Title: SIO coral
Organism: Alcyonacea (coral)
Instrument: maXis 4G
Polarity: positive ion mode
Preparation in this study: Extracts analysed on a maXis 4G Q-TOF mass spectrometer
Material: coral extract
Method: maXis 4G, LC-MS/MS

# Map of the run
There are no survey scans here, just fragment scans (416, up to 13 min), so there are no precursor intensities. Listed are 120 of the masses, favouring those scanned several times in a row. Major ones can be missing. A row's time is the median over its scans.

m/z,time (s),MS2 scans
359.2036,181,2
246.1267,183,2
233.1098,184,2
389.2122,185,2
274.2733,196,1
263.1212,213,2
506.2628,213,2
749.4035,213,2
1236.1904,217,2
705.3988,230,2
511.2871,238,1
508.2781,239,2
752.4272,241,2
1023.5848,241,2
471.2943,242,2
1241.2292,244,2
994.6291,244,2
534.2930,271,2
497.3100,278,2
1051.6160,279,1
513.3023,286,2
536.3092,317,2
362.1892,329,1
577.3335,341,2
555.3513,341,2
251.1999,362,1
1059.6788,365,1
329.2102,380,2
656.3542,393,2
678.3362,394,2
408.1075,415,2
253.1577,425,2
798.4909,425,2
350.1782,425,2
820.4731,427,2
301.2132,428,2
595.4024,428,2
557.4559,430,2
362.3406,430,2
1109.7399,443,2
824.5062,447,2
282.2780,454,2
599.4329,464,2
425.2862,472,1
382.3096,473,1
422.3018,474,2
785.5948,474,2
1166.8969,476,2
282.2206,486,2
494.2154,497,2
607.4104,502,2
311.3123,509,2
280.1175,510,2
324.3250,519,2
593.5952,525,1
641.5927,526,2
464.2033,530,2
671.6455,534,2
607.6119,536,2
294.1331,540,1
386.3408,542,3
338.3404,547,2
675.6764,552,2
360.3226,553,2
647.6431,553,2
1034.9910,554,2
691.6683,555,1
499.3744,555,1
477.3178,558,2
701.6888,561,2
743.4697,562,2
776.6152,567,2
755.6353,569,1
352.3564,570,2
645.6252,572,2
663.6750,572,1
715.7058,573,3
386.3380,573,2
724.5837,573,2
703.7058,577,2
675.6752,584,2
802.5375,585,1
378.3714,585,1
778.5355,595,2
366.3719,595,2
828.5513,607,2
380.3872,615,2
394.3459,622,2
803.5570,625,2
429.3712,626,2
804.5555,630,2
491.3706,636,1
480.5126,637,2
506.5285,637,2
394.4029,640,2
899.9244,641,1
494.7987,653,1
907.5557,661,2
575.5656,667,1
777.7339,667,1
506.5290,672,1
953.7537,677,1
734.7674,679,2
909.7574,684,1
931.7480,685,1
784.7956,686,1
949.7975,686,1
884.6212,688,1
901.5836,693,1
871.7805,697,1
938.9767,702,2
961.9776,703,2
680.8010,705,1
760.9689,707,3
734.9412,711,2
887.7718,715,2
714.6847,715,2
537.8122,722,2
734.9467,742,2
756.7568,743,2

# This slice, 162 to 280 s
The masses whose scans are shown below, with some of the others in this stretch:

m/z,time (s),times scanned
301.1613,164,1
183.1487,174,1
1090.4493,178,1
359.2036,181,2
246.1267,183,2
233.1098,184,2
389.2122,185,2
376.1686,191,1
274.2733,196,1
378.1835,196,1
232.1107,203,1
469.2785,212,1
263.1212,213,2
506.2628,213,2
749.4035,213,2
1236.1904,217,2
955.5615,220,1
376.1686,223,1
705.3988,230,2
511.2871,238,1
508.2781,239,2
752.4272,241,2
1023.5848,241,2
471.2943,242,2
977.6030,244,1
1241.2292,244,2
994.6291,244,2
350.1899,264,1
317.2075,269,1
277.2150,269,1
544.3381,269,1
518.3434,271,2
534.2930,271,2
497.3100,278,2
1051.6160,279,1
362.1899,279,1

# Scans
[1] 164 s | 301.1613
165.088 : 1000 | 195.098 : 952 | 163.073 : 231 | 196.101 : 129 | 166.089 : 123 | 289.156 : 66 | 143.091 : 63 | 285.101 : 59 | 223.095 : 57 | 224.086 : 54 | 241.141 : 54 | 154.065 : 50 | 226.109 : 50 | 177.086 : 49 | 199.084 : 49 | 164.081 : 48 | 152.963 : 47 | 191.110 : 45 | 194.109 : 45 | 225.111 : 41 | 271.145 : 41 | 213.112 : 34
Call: No confident formula. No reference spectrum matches.

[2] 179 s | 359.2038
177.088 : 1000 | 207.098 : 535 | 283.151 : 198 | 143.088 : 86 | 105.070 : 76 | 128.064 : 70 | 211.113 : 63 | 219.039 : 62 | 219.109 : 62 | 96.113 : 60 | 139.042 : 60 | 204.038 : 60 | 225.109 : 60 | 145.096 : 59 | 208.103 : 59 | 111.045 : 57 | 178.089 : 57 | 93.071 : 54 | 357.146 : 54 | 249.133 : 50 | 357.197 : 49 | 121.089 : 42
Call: Ion formula C14H27N6O5+; adduct and structure open. Likely class: Organonitrogen compounds.
Annotated peaks:
m/z 283.151 C11H19N6O3+ (loss of C3H8O2)
m/z 249.133 C12H17N4O2+
m/z 225.109 C8H13N6O2+ (loss of C6H14O3)
m/z 207.098 C7H15N2O5+ (loss of C7H12N4)
m/z 177.088 C7H9N6+
m/z 105.070 C8H9+

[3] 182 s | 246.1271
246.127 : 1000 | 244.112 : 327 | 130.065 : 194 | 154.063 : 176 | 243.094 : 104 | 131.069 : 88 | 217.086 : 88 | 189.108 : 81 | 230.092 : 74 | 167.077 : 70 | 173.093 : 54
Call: Ion formula C18H16N+; adduct and structure open.

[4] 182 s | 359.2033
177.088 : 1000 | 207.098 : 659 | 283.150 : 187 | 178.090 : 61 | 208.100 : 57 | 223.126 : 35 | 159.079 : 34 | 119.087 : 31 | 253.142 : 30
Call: Ion formula C14H27N6O5+; adduct and structure open. Likely class: Organonitrogen compounds.
Annotated peaks:
m/z 283.150 C11H19N6O3+ (loss of C3H8O2)
m/z 207.098 C7H15N2O5+ (loss of C7H12N4)
m/z 177.088 C7H9N6+

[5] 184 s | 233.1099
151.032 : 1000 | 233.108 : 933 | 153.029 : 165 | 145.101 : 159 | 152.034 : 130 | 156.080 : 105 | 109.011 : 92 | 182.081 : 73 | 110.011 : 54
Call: Formula candidates: C13H17N2S+, score 0.89. If right, neutral C13H16N2S, [M+H]+. Under C13H17N2S+: assigned product ions: 156.080 C11H10N+, 151.032 C7H7N2S+, 145.101 C11H13+, 109.011 C6H5S+. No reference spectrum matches.

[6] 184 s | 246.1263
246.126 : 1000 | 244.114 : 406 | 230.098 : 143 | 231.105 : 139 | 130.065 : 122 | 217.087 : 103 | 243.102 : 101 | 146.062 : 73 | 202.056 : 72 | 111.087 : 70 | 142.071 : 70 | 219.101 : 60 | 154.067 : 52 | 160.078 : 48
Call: Ion formula C18H16N+; adduct and structure open. This scan alone may not settle the call.

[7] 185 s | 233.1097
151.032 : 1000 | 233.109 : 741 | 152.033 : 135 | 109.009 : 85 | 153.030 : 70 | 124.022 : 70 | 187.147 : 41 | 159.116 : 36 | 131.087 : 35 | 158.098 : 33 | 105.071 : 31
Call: Ion C13H17N2S+, likely [M+H]+ of C13H16N2S; structure open.
Annotated peaks:
m/z 233.109 C13H17N2S+ precursor
m/z 151.032 C7H7N2S+ (loss of C6H10)
m/z 124.022 C6H6NS+ (loss of C7H11N)
m/z 109.009 C6H5S+ (loss of C7H12N2)
Possible structures for C13H16N2S [M+H]+ (probability):
N-Cyclohexyl-1,3-benzothiazol-2-amine, c1ccc2sc(NC3CCCCC3)nc2c1, p=31%
not listed, p=69%

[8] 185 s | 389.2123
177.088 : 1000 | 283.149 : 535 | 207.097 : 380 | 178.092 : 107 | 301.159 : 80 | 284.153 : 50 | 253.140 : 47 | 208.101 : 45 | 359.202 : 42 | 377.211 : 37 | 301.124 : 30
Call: Ion C15H29N6O6+, likely [M+H]+ of C15H28N6O6; structure open.
Annotated peaks:
m/z 359.202 C14H27N6O5+ (loss of CH2O)
m/z 283.149 C11H19N6O3+ (loss of C4H10O3)
m/z 177.088 C7H9N6+
Possible structures for C15H28N6O6 [M+H]+ (probability):
COCN(COC)c1nc(N(COC)COC)nc(N2COC(C)OC2)n1, p=10%
COCN(COC)c1nc(N(COC)COC)nc(N(COC)C(C)=O)n1 (in silico), p=3%
not listed, p=87%

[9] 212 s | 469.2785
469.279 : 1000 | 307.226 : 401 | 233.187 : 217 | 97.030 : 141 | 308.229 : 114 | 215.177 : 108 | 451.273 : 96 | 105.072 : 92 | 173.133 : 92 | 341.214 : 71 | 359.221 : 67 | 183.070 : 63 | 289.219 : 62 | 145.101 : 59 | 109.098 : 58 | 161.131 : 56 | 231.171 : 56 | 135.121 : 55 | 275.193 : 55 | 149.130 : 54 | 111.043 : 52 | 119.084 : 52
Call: Ion formula C25H41O8+; adduct and structure open.

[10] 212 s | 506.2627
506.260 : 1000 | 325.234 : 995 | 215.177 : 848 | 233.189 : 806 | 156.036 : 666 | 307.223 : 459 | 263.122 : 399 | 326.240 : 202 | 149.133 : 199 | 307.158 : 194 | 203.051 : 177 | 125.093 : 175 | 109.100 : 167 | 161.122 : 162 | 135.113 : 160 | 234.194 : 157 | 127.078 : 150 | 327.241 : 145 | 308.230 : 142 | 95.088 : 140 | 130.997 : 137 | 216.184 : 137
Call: Fragments with one fitting formula: 149.133 C11H17+. No confident formula. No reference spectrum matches.

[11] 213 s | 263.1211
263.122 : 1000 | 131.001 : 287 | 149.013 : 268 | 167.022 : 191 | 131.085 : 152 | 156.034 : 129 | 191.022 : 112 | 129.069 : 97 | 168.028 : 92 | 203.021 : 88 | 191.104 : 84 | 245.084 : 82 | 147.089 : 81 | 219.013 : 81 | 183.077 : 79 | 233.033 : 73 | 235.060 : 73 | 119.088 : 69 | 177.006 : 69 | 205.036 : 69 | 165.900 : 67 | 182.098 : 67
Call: Fragments with one fitting formula: 131.085 C10H11+. No confident formula. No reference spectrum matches.

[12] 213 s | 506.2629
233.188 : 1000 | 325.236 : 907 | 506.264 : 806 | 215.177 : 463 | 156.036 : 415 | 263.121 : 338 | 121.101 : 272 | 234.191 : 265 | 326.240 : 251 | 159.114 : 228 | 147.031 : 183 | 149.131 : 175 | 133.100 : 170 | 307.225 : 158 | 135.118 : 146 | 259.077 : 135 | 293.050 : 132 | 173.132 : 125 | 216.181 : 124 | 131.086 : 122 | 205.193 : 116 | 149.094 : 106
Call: Fragments with one fitting formula: 173.132 C13H17+, 131.086 C10H11+, 121.101 C9H13+. No confident formula. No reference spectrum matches.

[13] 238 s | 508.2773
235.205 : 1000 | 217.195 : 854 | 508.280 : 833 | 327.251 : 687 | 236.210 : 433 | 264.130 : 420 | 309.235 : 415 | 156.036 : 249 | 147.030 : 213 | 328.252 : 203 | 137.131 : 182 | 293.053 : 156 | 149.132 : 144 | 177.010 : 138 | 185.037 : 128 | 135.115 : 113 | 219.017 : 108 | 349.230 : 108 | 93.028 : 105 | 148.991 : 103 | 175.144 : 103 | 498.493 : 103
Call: Fragments with one fitting formula: 149.132 C11H17+. No confident formula. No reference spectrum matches.

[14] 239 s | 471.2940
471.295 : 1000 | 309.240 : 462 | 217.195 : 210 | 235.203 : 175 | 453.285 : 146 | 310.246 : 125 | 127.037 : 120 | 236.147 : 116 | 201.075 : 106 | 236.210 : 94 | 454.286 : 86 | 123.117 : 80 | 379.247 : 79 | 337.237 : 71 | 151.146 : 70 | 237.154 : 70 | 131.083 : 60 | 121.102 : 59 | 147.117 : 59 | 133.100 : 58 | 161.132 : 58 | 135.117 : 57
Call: Ion formula probably C25H43O8+.
Annotated peaks:
m/z 471.295 C25H43O8+ precursor
m/z 453.285 C25H41O7+ (loss of H2O)
m/z 379.247 C22H35O5+ (loss of C3H8O3)
m/z 337.237 C20H33O4+ (loss of C5H10O4)
m/z 309.240 C19H33O3+ (loss of C6H10O5)
m/z 217.195 C16H25+
m/z 201.075 C9H13O5+
m/z 161.132 C12H17+
m/z 147.117 C11H15+
m/z 135.117 C10H15+
m/z 133.100 C10H13+
m/z 123.117 C9H15+

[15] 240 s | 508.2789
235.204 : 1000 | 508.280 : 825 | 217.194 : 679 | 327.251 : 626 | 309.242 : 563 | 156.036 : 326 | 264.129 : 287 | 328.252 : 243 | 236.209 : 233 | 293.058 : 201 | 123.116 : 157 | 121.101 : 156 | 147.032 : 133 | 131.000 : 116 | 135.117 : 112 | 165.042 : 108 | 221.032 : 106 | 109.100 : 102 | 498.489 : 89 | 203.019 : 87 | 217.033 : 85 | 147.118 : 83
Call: Fragments with one fitting formula: 135.117 C10H15+, 123.116 C9H15+, 121.101 C9H13+, 109.100 C8H13+. No confident formula. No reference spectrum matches.

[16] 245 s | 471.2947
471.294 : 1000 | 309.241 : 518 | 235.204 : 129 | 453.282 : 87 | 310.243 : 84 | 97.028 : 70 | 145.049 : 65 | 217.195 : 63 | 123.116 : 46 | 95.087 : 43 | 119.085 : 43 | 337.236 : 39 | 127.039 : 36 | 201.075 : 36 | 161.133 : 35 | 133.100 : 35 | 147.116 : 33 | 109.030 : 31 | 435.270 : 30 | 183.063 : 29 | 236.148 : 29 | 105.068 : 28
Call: Ion formula probably C25H43O8+.
Annotated peaks:
m/z 471.294 C25H43O8+ precursor
m/z 453.282 C25H41O7+ (loss of H2O)
m/z 435.270 C25H39O6+ (loss of 2 H2O)
m/z 337.236 C20H33O4+ (loss of C5H10O4)
m/z 309.241 C19H33O3+ (loss of C6H10O5)
m/z 235.204 C16H27O+
m/z 217.195 C16H25+
m/z 201.075 C9H13O5+
m/z 161.133 C12H17+
m/z 147.116 C11H15+
m/z 145.049 C6H9O4+
m/z 133.100 C10H13+
m/z 127.039 C6H7O3+
m/z 123.116 C9H15+
m/z 119.085 C9H11+
m/z 97.028 C5H5O2+

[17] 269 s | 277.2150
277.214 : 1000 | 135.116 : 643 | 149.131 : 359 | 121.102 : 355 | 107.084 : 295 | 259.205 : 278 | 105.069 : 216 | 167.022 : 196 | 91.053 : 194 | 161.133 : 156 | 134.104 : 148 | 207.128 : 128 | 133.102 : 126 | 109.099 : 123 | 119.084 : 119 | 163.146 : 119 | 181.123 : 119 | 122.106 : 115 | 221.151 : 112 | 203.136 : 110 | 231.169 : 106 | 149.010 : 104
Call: Ion formula C18H29O2+; adduct and structure open.

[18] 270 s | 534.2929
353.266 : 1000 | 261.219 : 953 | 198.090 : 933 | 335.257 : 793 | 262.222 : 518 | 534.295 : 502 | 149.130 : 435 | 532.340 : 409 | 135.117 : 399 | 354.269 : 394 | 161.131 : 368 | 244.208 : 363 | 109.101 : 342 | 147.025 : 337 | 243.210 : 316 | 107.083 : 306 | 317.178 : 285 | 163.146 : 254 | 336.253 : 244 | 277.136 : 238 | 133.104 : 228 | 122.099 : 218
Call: Ion formula probably C29H39F3N3O3+.
Annotated peaks:
m/z 534.295 C29H39F3N3O3+ precursor
m/z 336.253 C20H34NO3+ (loss of C9H5F3N2)
m/z 335.257 C21H35O3+ (loss of C8H4F3N3)
m/z 277.136 C12H19F2N2O3+
m/z 198.090 C13H12NO+
m/z 161.131 C12H17+
m/z 109.101 C8H13+
Possible structures for C29H38F3N3O3 [M+H]+ (probability):
CC1(O)CCC2(C)C(CCC3C2CCC2(C)C(C(=O)Cn4nnc5ccc(OC(F)(F)F)cc54)CCC32)C1, p=9%
CC1(O)CCC2(C)C(CCC3C2CCC2(C)C(C(=O)Cn4nnc5cc(OC(F)(F)F)ccc54)CCC32)C1, p=7%
CC1(O)CCC2(C)C(CCC3C2CCC2(C)C(C(=O)Cn4nc5ccc(OC(F)(F)F)cc5n4)CCC32)C1, p=5%
not listed, p=79%

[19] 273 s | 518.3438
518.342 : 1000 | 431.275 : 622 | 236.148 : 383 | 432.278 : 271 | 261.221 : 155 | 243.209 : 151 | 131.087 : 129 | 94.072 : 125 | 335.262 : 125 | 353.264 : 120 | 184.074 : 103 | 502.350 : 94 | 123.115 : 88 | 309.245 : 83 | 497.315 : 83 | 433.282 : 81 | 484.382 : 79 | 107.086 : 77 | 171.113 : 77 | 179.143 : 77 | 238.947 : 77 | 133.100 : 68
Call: Fragments with one fitting formula: 133.100 C10H13+, 107.086 C8H11+. No confident formula. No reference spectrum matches.

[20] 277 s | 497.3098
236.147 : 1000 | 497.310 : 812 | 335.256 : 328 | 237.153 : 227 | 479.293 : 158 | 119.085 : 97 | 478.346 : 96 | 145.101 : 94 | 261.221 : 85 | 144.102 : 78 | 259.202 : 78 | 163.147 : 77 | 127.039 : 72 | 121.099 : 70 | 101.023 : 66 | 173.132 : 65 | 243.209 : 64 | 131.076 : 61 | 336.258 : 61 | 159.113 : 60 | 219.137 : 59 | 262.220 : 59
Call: Ion formula probably C27H45O8+.

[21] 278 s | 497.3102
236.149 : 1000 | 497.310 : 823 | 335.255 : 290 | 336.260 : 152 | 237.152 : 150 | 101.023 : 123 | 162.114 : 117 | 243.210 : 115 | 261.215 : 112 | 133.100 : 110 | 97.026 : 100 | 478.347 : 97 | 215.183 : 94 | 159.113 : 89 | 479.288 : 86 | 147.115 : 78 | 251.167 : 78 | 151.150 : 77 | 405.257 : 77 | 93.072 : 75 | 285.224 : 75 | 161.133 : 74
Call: Fragments with one fitting formula: 133.100 C10H13+, 101.023 C4H5O3+. No confident formula. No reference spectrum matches.

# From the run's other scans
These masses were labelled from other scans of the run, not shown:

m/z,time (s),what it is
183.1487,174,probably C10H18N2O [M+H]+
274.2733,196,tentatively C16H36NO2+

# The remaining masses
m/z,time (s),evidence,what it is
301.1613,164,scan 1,unknown
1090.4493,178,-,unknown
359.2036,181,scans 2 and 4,C14H27N6O5+
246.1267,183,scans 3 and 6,probably C18H16N+
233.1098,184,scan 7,probably C13H16N2S [M+H]+
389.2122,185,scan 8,probably C15H28N6O6 [M+H]+
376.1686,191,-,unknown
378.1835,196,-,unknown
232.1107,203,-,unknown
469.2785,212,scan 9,probably C25H41O8+
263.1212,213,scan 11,unknown
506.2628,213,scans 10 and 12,unknown
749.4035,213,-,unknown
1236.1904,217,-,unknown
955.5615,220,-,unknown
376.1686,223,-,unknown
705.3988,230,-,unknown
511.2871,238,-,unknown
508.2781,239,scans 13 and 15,unknown
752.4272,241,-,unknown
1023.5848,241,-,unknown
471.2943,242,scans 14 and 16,tentatively C25H43O8+
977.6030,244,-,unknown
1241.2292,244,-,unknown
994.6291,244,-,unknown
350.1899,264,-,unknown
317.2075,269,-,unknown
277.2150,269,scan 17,probably C18H29O2+
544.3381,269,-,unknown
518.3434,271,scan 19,unknown
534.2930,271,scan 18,tentatively C29H39F3N3O3+
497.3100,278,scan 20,tentatively C27H45O8+
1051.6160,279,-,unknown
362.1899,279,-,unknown